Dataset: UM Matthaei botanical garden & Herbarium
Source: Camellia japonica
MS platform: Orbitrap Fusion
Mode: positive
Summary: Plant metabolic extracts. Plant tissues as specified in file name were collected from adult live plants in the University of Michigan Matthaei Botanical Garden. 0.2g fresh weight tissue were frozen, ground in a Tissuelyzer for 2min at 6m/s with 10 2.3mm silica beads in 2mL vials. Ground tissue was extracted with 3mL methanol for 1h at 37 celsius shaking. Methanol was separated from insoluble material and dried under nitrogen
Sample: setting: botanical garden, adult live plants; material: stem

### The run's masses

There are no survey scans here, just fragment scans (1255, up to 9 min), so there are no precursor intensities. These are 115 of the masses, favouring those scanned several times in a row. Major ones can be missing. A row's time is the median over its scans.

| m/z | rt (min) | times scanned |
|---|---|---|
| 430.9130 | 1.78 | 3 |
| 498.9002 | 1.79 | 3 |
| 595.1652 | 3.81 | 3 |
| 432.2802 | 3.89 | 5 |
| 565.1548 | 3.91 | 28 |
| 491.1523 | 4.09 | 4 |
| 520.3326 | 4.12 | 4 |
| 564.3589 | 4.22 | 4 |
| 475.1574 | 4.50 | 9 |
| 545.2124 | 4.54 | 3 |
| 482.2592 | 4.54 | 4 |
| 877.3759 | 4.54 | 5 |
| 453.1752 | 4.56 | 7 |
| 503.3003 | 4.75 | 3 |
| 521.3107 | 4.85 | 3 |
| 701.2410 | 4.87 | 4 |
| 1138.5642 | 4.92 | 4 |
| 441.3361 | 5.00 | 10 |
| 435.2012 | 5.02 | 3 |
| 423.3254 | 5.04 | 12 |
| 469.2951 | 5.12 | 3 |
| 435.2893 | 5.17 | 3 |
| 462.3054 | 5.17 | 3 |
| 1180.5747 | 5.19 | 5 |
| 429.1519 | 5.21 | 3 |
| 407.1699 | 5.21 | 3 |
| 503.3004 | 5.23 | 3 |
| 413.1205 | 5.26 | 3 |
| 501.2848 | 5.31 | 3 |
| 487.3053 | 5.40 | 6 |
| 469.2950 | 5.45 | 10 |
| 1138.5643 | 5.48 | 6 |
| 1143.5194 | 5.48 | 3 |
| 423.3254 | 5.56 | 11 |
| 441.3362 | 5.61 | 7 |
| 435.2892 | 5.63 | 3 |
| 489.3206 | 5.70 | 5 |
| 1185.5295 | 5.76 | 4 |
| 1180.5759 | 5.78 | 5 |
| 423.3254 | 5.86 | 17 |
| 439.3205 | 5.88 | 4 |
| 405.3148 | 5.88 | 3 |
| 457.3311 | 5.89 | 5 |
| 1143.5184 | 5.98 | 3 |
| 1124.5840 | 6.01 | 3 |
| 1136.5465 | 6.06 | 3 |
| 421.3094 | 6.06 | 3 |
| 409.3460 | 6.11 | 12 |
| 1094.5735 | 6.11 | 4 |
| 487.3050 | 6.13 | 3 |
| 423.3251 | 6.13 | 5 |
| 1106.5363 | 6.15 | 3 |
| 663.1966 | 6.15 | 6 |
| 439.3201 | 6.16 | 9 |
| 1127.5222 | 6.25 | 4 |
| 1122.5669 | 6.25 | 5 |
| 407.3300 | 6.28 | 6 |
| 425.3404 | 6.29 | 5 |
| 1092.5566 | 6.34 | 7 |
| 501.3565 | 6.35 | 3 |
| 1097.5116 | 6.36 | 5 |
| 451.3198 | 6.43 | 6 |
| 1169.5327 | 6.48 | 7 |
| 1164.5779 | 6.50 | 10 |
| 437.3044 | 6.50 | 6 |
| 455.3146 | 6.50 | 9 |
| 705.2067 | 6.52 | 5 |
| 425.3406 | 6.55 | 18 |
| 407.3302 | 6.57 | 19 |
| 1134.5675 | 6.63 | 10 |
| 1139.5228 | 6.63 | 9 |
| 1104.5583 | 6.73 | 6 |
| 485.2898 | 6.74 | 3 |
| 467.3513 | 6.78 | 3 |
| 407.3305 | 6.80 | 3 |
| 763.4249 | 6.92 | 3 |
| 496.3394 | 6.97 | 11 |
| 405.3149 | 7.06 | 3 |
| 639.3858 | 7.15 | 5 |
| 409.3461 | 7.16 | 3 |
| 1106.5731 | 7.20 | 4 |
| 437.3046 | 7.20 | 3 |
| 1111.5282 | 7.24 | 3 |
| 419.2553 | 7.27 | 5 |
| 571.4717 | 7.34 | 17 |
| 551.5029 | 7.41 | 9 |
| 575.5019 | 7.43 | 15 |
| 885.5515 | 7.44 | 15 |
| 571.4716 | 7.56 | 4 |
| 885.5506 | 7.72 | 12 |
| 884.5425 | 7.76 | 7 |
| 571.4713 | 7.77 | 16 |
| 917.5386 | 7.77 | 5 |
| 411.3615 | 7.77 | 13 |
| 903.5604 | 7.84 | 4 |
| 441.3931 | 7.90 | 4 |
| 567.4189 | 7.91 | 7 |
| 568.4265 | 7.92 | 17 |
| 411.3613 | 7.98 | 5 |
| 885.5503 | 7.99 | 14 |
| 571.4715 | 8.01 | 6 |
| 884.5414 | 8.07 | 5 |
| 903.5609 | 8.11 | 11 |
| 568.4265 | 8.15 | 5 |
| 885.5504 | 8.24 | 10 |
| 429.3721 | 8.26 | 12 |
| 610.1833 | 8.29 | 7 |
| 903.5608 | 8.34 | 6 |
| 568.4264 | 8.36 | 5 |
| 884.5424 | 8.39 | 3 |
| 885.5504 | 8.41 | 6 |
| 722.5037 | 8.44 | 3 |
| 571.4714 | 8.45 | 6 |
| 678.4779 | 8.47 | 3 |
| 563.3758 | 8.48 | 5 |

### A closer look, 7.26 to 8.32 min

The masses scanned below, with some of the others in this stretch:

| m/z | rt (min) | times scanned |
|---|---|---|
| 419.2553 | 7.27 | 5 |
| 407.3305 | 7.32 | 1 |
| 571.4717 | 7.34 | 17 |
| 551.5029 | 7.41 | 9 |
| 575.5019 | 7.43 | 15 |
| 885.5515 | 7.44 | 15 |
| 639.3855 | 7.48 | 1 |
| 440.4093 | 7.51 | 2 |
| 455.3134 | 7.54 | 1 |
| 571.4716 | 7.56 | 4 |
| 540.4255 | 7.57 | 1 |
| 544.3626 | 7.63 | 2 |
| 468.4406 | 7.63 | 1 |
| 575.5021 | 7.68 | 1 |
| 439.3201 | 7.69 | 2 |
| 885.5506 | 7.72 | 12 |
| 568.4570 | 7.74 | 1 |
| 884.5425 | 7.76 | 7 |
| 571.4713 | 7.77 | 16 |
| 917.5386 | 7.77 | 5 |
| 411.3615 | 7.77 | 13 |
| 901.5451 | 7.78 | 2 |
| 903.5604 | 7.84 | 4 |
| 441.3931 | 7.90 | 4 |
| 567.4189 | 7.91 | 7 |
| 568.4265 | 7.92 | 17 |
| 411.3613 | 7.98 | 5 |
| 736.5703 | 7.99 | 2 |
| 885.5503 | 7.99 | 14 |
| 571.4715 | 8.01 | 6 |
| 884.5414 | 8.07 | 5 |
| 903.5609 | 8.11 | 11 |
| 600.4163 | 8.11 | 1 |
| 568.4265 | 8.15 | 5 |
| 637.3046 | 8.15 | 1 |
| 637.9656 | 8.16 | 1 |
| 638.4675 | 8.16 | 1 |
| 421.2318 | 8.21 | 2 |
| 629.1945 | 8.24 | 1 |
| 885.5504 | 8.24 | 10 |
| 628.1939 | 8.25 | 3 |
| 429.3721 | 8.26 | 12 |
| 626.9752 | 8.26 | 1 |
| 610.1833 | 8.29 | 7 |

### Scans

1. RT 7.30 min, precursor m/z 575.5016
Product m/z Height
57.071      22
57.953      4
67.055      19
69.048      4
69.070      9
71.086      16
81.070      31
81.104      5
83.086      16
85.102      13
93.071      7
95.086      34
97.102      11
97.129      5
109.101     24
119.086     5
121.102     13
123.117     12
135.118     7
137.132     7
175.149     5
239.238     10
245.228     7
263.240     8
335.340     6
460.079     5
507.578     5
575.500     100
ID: The ion is best explained as C37H67O4+.
Peak assignments: 57.071 = C4H9+ | 67.055 = C5H7+ | 69.070 = C5H9+ | 71.086 = C5H11+ | 81.070 = C6H9+ | 83.086 = C6H11+ | 85.102 = C6H13+ | 93.071 = C7H9+ | 95.086 = C7H11+ | 97.102 = C7H13+ | 109.101 = C8H13+ | 119.086 = C9H11+ | 121.102 = C9H13+ | 123.117 = C9H15+ | 135.118 = C10H15+ | 137.132 = C10H17+ | 239.238 = C16H31O+ | 245.228 = C18H29+ | 575.500 = C37H67O4+ (precursor)

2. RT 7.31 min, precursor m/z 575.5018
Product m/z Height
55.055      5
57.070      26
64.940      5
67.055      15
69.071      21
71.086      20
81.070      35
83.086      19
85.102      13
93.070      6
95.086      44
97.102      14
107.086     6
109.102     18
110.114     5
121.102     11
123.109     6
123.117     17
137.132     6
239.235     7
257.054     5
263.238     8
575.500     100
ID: Precursor ion composition C37H67O4+; no structure assigned.
Peak assignments: 55.055 = C4H7+ | 57.070 = C4H9+ | 67.055 = C5H7+ | 69.071 = C5H9+ | 71.086 = C5H11+ | 81.070 = C6H9+ | 83.086 = C6H11+ | 85.102 = C6H13+ | 93.070 = C7H9+ | 95.086 = C7H11+ | 97.102 = C7H13+ | 107.086 = C8H11+ | 109.102 = C8H13+ | 121.102 = C9H13+ | 123.117 = C9H15+ | 137.132 = C10H17+ | 263.238 = C18H31O+ | 575.500 = C37H67O4+ (precursor)

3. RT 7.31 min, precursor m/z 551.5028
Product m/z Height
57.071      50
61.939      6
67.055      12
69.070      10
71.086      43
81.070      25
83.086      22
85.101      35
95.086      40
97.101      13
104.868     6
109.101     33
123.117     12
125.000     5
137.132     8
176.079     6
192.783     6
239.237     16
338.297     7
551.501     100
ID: The ion is C35H67O4+.
Peak assignments: 57.071 = C4H9+ | 67.055 = C5H7+ | 69.070 = C5H9+ | 71.086 = C5H11+ | 81.070 = C6H9+ | 83.086 = C6H11+ | 85.101 = C6H13+ | 95.086 = C7H11+ | 97.101 = C7H13+ | 109.101 = C8H13+ | 123.117 = C9H15+ | 239.237 = C16H31O+ | 551.501 = C35H67O4+ (precursor)

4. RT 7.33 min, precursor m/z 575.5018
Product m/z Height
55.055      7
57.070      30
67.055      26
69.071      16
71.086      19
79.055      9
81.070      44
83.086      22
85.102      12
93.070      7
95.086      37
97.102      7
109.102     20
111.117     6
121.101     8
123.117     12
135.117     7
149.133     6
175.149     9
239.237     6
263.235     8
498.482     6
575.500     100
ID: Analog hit: DG 34:1 | [M+H-H2O]+ | delta -2.0157 | -H2. That gives C37H67O4+. Treat the relationship as a lead only.
Peak assignments: 55.055 = C4H7+ | 57.070 = C4H9+ | 67.055 = C5H7+ | 69.071 = C5H9+ | 71.086 = C5H11+ | 79.055 = C6H7+ | 81.070 = C6H9+ | 83.086 = C6H11+ | 85.102 = C6H13+ | 93.070 = C7H9+ | 95.086 = C7H11+ | 97.102 = C7H13+ | 109.102 = C8H13+ | 111.117 = C8H15+ | 121.101 = C9H13+ | 123.117 = C9H15+ | 135.117 = C10H15+ | 149.133 = C11H17+ | 239.237 = C16H31O+ | 575.500 = C37H67O4+ (precursor)

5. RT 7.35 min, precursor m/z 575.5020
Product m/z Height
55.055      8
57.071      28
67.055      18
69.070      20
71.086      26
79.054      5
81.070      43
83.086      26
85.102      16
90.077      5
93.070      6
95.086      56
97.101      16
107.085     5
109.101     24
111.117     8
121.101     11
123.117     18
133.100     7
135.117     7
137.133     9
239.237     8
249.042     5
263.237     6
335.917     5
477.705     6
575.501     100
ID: C37H67O4+; most likely C37H68O5 as [M+H-H2O]+. No structure assigned.
Peak assignments: 55.055 = C4H7+ | 57.071 = C4H9+ | 67.055 = C5H7+ | 69.070 = C5H9+ | 71.086 = C5H11+ | 79.054 = C6H7+ | 81.070 = C6H9+ | 83.086 = C6H11+ | 85.102 = C6H13+ | 93.070 = C7H9+ | 95.086 = C7H11+ | 97.101 = C7H13+ | 107.085 = C8H11+ | 109.101 = C8H13+ | 111.117 = C8H15+ | 121.101 = C9H13+ | 123.117 = C9H15+ | 133.100 = C10H13+ | 135.117 = C10H15+ | 137.133 = C10H17+ | 239.237 = C16H31O+ | 263.237 = C18H31O+ | 575.501 = C37H67O4+ (precursor)

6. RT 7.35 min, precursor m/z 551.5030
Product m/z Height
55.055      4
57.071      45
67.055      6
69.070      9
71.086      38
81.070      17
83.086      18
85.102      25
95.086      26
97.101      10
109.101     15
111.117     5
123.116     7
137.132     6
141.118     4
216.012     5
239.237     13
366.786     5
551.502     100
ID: The ion is C35H67O4+. Likely class: Glycerolipids.
Peak assignments: 55.055 = C4H7+ | 57.071 = C4H9+ | 67.055 = C5H7+ | 69.070 = C5H9+ | 71.086 = C5H11+ | 81.070 = C6H9+ | 83.086 = C6H11+ | 85.102 = C6H13+ | 95.086 = C7H11+ | 97.101 = C7H13+ | 109.101 = C8H13+ | 111.117 = C8H15+ | 123.116 = C9H15+ | 137.132 = C10H17+ | 239.237 = C16H31O+ | 551.502 = C35H67O4+ (precursor)

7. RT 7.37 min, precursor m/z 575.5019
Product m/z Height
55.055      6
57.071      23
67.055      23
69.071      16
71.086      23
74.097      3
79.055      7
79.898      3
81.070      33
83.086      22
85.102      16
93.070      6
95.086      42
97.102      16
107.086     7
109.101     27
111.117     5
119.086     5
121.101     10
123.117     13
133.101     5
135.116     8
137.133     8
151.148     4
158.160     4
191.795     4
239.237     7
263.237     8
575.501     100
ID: C37H67O4+; most likely C37H68O5 as [M+H-H2O]+. No structure assigned.
Peak assignments: 55.055 = C4H7+ | 57.071 = C4H9+ | 67.055 = C5H7+ | 69.071 = C5H9+ | 71.086 = C5H11+ | 79.055 = C6H7+ | 81.070 = C6H9+ | 83.086 = C6H11+ | 85.102 = C6H13+ | 93.070 = C7H9+ | 95.086 = C7H11+ | 97.102 = C7H13+ | 107.086 = C8H11+ | 109.101 = C8H13+ | 111.117 = C8H15+ | 119.086 = C9H11+ | 121.101 = C9H13+ | 123.117 = C9H15+ | 133.101 = C10H13+ | 135.116 = C10H15+ | 137.133 = C10H17+ | 151.148 = C11H19+ | 239.237 = C16H31O+ | 263.237 = C18H31O+ | 575.501 = C37H67O4+ (precursor)

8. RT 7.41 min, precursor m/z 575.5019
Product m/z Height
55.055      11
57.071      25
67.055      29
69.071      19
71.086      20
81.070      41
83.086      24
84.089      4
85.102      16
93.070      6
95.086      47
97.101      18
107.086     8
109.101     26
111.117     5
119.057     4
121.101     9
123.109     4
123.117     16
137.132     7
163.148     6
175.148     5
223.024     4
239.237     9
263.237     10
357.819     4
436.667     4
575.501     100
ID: C37H67O4+; most likely C37H68O5 as [M+H-H2O]+. No structure assigned.
Peak assignments: 55.055 = C4H7+ | 57.071 = C4H9+ | 67.055 = C5H7+ | 69.071 = C5H9+ | 71.086 = C5H11+ | 81.070 = C6H9+ | 83.086 = C6H11+ | 85.102 = C6H13+ | 93.070 = C7H9+ | 95.086 = C7H11+ | 97.101 = C7H13+ | 107.086 = C8H11+ | 109.101 = C8H13+ | 111.117 = C8H15+ | 121.101 = C9H13+ | 123.117 = C9H15+ | 137.132 = C10H17+ | 163.148 = C12H19+ | 175.148 = C13H19+ | 239.237 = C16H31O+ | 263.237 = C18H31O+ | 575.501 = C37H67O4+ (precursor)

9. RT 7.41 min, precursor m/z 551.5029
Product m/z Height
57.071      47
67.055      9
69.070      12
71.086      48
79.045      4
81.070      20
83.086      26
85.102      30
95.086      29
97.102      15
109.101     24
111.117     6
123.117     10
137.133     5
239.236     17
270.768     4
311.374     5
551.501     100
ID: The ion is C35H67O4+.
Peak assignments: 57.071 = C4H9+ | 67.055 = C5H7+ | 69.070 = C5H9+ | 71.086 = C5H11+ | 81.070 = C6H9+ | 83.086 = C6H11+ | 85.102 = C6H13+ | 95.086 = C7H11+ | 97.102 = C7H13+ | 109.101 = C8H13+ | 111.117 = C8H15+ | 123.117 = C9H15+ | 137.133 = C10H17+ | 239.236 = C16H31O+ | 551.501 = C35H67O4+ (precursor)

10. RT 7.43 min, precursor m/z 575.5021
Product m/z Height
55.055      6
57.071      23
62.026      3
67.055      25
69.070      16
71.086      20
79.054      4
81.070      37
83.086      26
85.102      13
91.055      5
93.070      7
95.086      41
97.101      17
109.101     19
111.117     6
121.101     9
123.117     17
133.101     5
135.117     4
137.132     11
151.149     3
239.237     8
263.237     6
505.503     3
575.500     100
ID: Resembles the [M+H-H2O]+ spectrum of DG 34:1 (m/z 577.5190); the precursor differs by -H2. That gives C37H67O4+. Treat the relationship as a lead only.
Peak assignments: 55.055 = C4H7+ | 57.071 = C4H9+ | 67.055 = C5H7+ | 69.070 = C5H9+ | 71.086 = C5H11+ | 79.054 = C6H7+ | 81.070 = C6H9+ | 83.086 = C6H11+ | 85.102 = C6H13+ | 91.055 = C7H7+ | 93.070 = C7H9+ | 95.086 = C7H11+ | 97.101 = C7H13+ | 109.101 = C8H13+ | 111.117 = C8H15+ | 121.101 = C9H13+ | 123.117 = C9H15+ | 133.101 = C10H13+ | 135.117 = C10H15+ | 137.132 = C10H17+ | 151.149 = C11H19+ | 239.237 = C16H31O+ | 263.237 = C18H31O+ | 575.500 = C37H67O4+ (precursor)

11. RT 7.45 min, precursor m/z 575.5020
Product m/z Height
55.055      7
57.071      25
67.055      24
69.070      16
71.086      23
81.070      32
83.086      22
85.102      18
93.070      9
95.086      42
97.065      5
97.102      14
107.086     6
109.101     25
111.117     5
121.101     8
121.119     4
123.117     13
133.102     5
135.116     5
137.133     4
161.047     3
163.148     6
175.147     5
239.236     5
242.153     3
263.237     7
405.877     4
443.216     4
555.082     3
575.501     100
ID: C37H67O4+; most likely C37H68O5 as [M+H-H2O]+. No structure assigned.
Peak assignments: 55.055 = C4H7+ | 57.071 = C4H9+ | 67.055 = C5H7+ | 69.070 = C5H9+ | 71.086 = C5H11+ | 81.070 = C6H9+ | 83.086 = C6H11+ | 85.102 = C6H13+ | 93.070 = C7H9+ | 95.086 = C7H11+ | 97.065 = C6H9O+ | 97.102 = C7H13+ | 107.086 = C8H11+ | 109.101 = C8H13+ | 111.117 = C8H15+ | 121.101 = C9H13+ | 123.117 = C9H15+ | 133.102 = C10H13+ | 135.116 = C10H15+ | 137.133 = C10H17+ | 163.148 = C12H19+ | 263.237 = C18H31O+ | 575.501 = C37H67O4+ (precursor)

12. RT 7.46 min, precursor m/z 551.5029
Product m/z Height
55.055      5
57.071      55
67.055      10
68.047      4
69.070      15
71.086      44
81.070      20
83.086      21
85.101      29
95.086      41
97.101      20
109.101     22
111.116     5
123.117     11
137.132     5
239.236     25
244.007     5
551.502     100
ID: The ion is C35H67O4+. Likely class: Glycerolipids.
Peak assignments: 55.055 = C4H7+ | 57.071 = C4H9+ | 67.055 = C5H7+ | 69.070 = C5H9+ | 71.086 = C5H11+ | 81.070 = C6H9+ | 83.086 = C6H11+ | 85.101 = C6H13+ | 95.086 = C7H11+ | 97.101 = C7H13+ | 109.101 = C8H13+ | 111.116 = C8H15+ | 123.117 = C9H15+ | 137.132 = C10H17+ | 551.502 = C35H67O4+ (precursor)

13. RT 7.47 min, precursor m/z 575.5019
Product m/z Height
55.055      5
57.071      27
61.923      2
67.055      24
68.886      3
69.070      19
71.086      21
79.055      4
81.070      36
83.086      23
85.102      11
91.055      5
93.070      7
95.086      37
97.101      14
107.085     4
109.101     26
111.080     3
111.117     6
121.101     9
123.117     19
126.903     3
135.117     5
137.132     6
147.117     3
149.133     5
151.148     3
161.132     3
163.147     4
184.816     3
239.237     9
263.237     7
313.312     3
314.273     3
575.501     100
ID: C37H67O4+; most likely C37H68O5 as [M+H-H2O]+. No structure assigned.
Peak assignments: 55.055 = C4H7+ | 57.071 = C4H9+ | 67.055 = C5H7+ | 69.070 = C5H9+ | 71.086 = C5H11+ | 79.055 = C6H7+ | 81.070 = C6H9+ | 83.086 = C6H11+ | 85.102 = C6H13+ | 91.055 = C7H7+ | 93.070 = C7H9+ | 95.086 = C7H11+ | 97.101 = C7H13+ | 107.085 = C8H11+ | 109.101 = C8H13+ | 111.080 = C7H11O+ | 111.117 = C8H15+ | 121.101 = C9H13+ | 123.117 = C9H15+ | 135.117 = C10H15+ | 137.132 = C10H17+ | 147.117 = C11H15+ | 149.133 = C11H17+ | 151.148 = C11H19+ | 161.132 = C12H17+ | 163.147 = C12H19+ | 239.237 = C16H31O+ | 263.237 = C18H31O+ | 313.312 = C20H41O2+ | 575.501 = C37H67O4+ (precursor)

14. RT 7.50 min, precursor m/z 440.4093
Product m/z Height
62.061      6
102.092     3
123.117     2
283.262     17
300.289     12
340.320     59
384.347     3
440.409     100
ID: C27H54NO3+; most likely C27H53NO3 as [M+H]+. No structure assigned. Likely class: Fatty Acyls.
Peak assignments: 62.061 = C2H8NO+ | 102.092 = C5H12NO+ | 283.262 = C18H35O2+ | 300.289 = C18H38NO2+ | 340.320 = C21H42NO2+ | 384.347 = C23H46NO3+ | 440.409 = C27H54NO3+ (precursor)
Possible structures for C27H53NO3 [M+H]+ (probability): CCCCCCCCCCCCCCCC(=O)OCCN1C(C)(C)CC(O)CC1(C)C (in silico) 0.20 | something else 0.80

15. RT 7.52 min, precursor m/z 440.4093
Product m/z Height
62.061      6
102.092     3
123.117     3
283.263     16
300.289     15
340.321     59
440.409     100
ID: C27H54NO3+; most likely C27H53NO3 as [M+H]+. No structure assigned. Likely class: Fatty Acyls.
Peak assignments: 62.061 = C2H8NO+ | 102.092 = C5H12NO+ | 123.117 = C9H15+ | 283.263 = C18H35O2+ | 300.289 = C18H38NO2+ | 340.321 = C21H42NO2+ | 440.409 = C27H54NO3+ (precursor)
Possible structures for C27H53NO3 [M+H]+ (probability): CCCCCCCCCCCCCCCC(=O)OCCN1C(C)(C)CC(O)CC1(C)C (in silico) 0.20 | something else 0.80

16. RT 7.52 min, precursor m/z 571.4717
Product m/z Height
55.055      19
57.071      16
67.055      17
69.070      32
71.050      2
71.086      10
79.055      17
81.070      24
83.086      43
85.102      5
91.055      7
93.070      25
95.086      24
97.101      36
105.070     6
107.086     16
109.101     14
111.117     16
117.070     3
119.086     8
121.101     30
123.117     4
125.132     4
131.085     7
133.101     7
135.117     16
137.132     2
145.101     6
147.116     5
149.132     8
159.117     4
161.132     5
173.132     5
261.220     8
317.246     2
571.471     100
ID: The ion is C37H63O4+.
Peak assignments: 55.055 = C4H7+ | 57.071 = C4H9+ | 67.055 = C5H7+ | 69.070 = C5H9+ | 71.050 = C4H7O+ | 71.086 = C5H11+ | 79.055 = C6H7+ | 81.070 = C6H9+ | 83.086 = C6H11+ | 85.102 = C6H13+ | 91.055 = C7H7+ | 93.070 = C7H9+ | 95.086 = C7H11+ | 97.101 = C7H13+ | 105.070 = C8H9+ | 107.086 = C8H11+ | 109.101 = C8H13+ | 111.117 = C8H15+ | 117.070 = C9H9+ | 119.086 = C9H11+ | 121.101 = C9H13+ | 123.117 = C9H15+ | 125.132 = C9H17+ | 131.085 = C10H11+ | 133.101 = C10H13+ | 135.117 = C10H15+ | 137.132 = C10H17+ | 145.101 = C11H13+ | 147.116 = C11H15+ | 149.132 = C11H17+ | 159.117 = C12H15+ | 161.132 = C12H17+ | 173.132 = C13H17+ | 571.471 = C37H63O4+ (precursor)

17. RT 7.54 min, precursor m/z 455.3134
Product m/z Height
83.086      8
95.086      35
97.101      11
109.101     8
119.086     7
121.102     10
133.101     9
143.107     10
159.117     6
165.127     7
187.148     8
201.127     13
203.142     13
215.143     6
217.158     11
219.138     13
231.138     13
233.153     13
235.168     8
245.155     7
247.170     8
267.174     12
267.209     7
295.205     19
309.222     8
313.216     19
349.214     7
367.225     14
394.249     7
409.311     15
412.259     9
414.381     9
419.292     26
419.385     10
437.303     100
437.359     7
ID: Tentative composition C29H43O4+. This scan alone may not settle the call.
Peak assignments: 83.086 = C6H11+ | 95.086 = C7H11+ | 97.101 = C7H13+ | 109.101 = C8H13+ | 119.086 = C9H11+ | 121.102 = C9H13+ | 133.101 = C10H13+ | 143.107 = C8H15O2+ | 159.117 = C12H15+ | 165.127 = C11H17O+ | 187.148 = C14H19+ | 203.142 = C14H19O+ | 215.143 = C15H19O+ | 219.138 = C14H19O2+ | 231.138 = C15H19O2+ | 233.153 = C15H21O2+ | 245.155 = C16H21O2+ | 247.170 = C16H23O2+ | 267.174 = C19H23O+ | 295.205 = C21H27O+ | 309.222 = C22H29O+ | 313.216 = C21H29O2+ | 409.311 = C28H41O2+ | 437.303 = C29H41O3+

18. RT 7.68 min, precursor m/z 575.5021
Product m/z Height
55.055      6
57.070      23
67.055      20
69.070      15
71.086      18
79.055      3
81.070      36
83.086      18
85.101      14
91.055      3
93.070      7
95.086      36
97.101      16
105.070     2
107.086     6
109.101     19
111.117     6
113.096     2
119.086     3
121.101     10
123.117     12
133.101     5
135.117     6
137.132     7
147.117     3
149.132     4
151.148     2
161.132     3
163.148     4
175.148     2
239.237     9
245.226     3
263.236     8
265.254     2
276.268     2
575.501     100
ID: C37H67O4+; most likely C37H68O5 as [M+H-H2O]+. No structure assigned. Likely class: Glycerolipids.
Peak assignments: 55.055 = C4H7+ | 57.070 = C4H9+ | 67.055 = C5H7+ | 69.070 = C5H9+ | 71.086 = C5H11+ | 79.055 = C6H7+ | 81.070 = C6H9+ | 83.086 = C6H11+ | 85.101 = C6H13+ | 91.055 = C7H7+ | 93.070 = C7H9+ | 95.086 = C7H11+ | 97.101 = C7H13+ | 105.070 = C8H9+ | 107.086 = C8H11+ | 109.101 = C8H13+ | 111.117 = C8H15+ | 113.096 = C7H13O+ | 119.086 = C9H11+ | 121.101 = C9H13+ | 123.117 = C9H15+ | 133.101 = C10H13+ | 135.117 = C10H15+ | 137.132 = C10H17+ | 147.117 = C11H15+ | 149.132 = C11H17+ | 151.148 = C11H19+ | 161.132 = C12H17+ | 163.148 = C12H19+ | 175.148 = C13H19+ | 239.237 = C16H31O+ | 245.226 = C18H29+ | 263.236 = C18H31O+ | 265.254 = C18H33O+ | 575.501 = C37H67O4+ (precursor)

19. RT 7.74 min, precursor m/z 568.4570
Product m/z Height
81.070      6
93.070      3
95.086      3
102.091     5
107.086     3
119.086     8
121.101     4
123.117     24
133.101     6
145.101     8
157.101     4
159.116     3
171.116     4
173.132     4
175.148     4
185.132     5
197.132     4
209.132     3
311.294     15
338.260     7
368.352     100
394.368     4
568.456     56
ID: C33H62NO6+; most likely C33H61NO6 as [M+H]+. No structure assigned. Likely class: Fatty Acyls. This scan alone may not settle the call.
Peak assignments: 81.070 = C6H9+ | 102.091 = C5H12NO+ | 119.086 = C9H11+ | 121.101 = C9H13+ | 123.117 = C9H15+ | 133.101 = C10H13+ | 145.101 = C11H13+ | 157.101 = C12H13+ | 171.116 = C13H15+ | 173.132 = C13H17+ | 185.132 = C14H17+ | 197.132 = C15H17+ | 311.294 = C20H39O2+ | 368.352 = C23H46NO2+ | 568.456 = C33H62NO6+ (precursor)
Possible structures for C33H61NO6 [M+H]+ (probability): CCCCCCCCCCCCCCCCCC(=O)OCCN1C(C)(C)CC(OC(=O)CCC(=O)O)CC1(C)C (in silico) 0.20 | something else 0.80

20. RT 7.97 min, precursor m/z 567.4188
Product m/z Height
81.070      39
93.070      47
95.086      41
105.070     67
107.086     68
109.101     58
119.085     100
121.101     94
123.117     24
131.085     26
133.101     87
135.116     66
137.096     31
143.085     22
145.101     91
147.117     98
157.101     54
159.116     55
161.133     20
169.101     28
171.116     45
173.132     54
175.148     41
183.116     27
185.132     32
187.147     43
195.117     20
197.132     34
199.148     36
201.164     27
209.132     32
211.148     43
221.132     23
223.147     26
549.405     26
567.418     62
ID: C40H55O2+; most likely C40H54O2 as [M+H]+. No structure assigned. Likely class: Prenol lipids.
Peak assignments: 81.070 = C6H9+ | 93.070 = C7H9+ | 95.086 = C7H11+ | 105.070 = C8H9+ | 107.086 = C8H11+ | 109.101 = C8H13+ | 119.085 = C9H11+ | 121.101 = C9H13+ | 123.117 = C9H15+ | 131.085 = C10H11+ | 133.101 = C10H13+ | 135.116 = C10H15+ | 137.096 = C9H13O+ | 143.085 = C11H11+ | 145.101 = C11H13+ | 147.117 = C11H15+ | 157.101 = C12H13+ | 159.116 = C12H15+ | 161.133 = C12H17+ | 169.101 = C13H13+ | 171.116 = C13H15+ | 173.132 = C13H17+ | 175.148 = C13H19+ | 183.116 = C14H15+ | 185.132 = C14H17+ | 187.147 = C14H19+ | 195.117 = C15H15+ | 197.132 = C15H17+ | 199.148 = C15H19+ | 201.164 = C15H21+ | 209.132 = C16H17+ | 211.148 = C16H19+ | 221.132 = C17H17+ | 567.418 = C40H55O2+ (precursor)
Possible structures for C40H54O2 [M+H]+ (probability): Diatoxanthin, CC(C#CC1=C(C)CC(O)CC1(C)C)=CC=CC(C)=CC=CC=C(C)C=CC=C(C)C=CC1=C(C)CC(O)CC1(C)C 0.11 | something else 0.89

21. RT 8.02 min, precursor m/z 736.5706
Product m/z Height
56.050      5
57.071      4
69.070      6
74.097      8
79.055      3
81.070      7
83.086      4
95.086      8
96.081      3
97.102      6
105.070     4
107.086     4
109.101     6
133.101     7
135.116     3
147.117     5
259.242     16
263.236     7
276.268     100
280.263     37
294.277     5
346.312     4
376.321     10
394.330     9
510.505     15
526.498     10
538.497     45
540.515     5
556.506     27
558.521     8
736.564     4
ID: C43H78NO8+; most likely C43H77NO8 as [M+H]+. No structure assigned.
Peak assignments: 56.050 = C3H6N+ | 69.070 = C5H9+ | 74.097 = C4H12N+ | 81.070 = C6H9+ | 95.086 = C7H11+ | 97.102 = C7H13+ | 107.086 = C8H11+ | 109.101 = C8H13+ | 133.101 = C10H13+ | 147.117 = C11H15+ | 259.242 = C19H31+ | 263.236 = C18H31O+ | 276.268 = C19H34N+ | 280.263 = C18H34NO+ | 346.312 = C23H40NO+ | 376.321 = C24H42NO2+ | 394.330 = C24H44NO3+ | 510.505 = C36H64N+ | 526.498 = C36H64NO+ | 538.497 = C37H64NO+ | 540.515 = C37H66NO+

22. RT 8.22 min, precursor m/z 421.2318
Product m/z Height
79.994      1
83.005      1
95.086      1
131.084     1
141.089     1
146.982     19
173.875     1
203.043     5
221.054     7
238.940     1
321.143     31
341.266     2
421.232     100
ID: C18H39NaO7P+; most likely C18H39O7P as [M+Na]+. No structure assigned.
Peak assignments: 141.089 = C6H14NaO2+ | 146.982 = C2H5NaO4P+ | 221.054 = C6H15NaO5P+ | 321.143 = C12H27NaO6P+ | 341.266 = C18H38NaO4+ | 421.232 = C18H39NaO7P+ (precursor)
Possible structures for C18H39O7P [M+Na]+ (probability): Tri(butoxyethyl)phosphate, CCCCOCCOP(=O)(OCCOCCCC)OCCOCCCC 0.17 | something else 0.83

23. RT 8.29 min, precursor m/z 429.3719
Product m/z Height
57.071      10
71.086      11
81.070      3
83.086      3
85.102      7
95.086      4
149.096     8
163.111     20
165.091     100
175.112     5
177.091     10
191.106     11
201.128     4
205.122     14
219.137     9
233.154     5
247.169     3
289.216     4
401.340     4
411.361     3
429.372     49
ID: The ion is C29H49O2+.
Peak assignments: 57.071 = C4H9+ | 71.086 = C5H11+ | 85.102 = C6H13+ | 95.086 = C7H11+ | 149.096 = C10H13O+ | 163.111 = C11H15O+ | 165.091 = C10H13O2+ | 175.112 = C12H15O+ | 177.091 = C11H13O2+ | 191.106 = C12H15O2+ | 205.122 = C13H17O2+ | 219.137 = C14H19O2+ | 233.154 = C15H21O2+ | 429.372 = C29H49O2+ (precursor)

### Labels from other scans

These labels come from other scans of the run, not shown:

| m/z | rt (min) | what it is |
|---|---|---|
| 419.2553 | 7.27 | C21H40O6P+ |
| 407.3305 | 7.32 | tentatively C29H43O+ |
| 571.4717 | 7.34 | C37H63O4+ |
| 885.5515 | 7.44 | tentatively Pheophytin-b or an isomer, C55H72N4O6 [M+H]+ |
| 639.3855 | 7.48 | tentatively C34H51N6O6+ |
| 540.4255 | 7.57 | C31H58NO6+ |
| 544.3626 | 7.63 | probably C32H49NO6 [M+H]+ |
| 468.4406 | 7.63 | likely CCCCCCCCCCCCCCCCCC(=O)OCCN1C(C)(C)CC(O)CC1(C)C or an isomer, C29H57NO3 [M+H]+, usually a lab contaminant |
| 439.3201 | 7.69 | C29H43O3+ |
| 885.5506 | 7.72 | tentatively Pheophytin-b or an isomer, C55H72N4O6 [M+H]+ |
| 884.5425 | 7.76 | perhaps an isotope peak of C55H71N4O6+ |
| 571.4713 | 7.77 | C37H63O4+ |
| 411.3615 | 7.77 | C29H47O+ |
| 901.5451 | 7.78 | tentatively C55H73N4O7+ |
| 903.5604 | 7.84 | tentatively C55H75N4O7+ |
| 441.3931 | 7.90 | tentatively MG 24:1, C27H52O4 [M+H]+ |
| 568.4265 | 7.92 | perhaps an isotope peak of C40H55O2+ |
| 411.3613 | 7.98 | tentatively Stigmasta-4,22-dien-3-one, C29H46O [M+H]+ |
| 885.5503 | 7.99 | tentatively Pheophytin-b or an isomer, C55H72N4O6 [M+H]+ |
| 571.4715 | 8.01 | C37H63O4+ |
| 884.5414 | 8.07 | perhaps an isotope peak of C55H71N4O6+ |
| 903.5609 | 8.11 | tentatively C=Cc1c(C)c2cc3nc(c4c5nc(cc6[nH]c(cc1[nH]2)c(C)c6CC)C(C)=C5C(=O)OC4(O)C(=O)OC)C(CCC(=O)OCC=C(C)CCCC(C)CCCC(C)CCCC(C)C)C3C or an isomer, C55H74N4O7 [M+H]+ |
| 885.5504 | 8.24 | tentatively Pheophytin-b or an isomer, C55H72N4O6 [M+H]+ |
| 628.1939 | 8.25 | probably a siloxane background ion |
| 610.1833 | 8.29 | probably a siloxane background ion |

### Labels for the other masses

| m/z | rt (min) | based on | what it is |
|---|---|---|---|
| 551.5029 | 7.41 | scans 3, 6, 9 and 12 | C35H67O4+ |
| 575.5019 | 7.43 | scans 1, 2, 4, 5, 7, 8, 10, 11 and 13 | probably C37H68O5 [M+H-H2O]+ |
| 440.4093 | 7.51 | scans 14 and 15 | probably C27H53NO3 [M+H]+ |
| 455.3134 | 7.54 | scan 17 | tentatively C29H43O4+ |
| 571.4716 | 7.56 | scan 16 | C37H63O4+ |
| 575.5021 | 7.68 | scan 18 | probably C37H68O5 [M+H-H2O]+ |
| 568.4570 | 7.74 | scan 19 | probably C33H61NO6 [M+H]+ |
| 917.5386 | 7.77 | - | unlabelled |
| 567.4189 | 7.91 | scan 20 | probably C40H54O2 [M+H]+ |
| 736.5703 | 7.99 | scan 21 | probably C43H77NO8 [M+H]+ |
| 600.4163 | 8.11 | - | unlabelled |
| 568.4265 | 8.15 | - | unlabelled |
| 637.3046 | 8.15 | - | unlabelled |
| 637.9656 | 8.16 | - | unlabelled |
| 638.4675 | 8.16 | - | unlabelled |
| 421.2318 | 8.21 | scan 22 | probably C18H39O7P [M+Na]+ |
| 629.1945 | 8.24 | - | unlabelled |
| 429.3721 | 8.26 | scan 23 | C29H49O2+ |
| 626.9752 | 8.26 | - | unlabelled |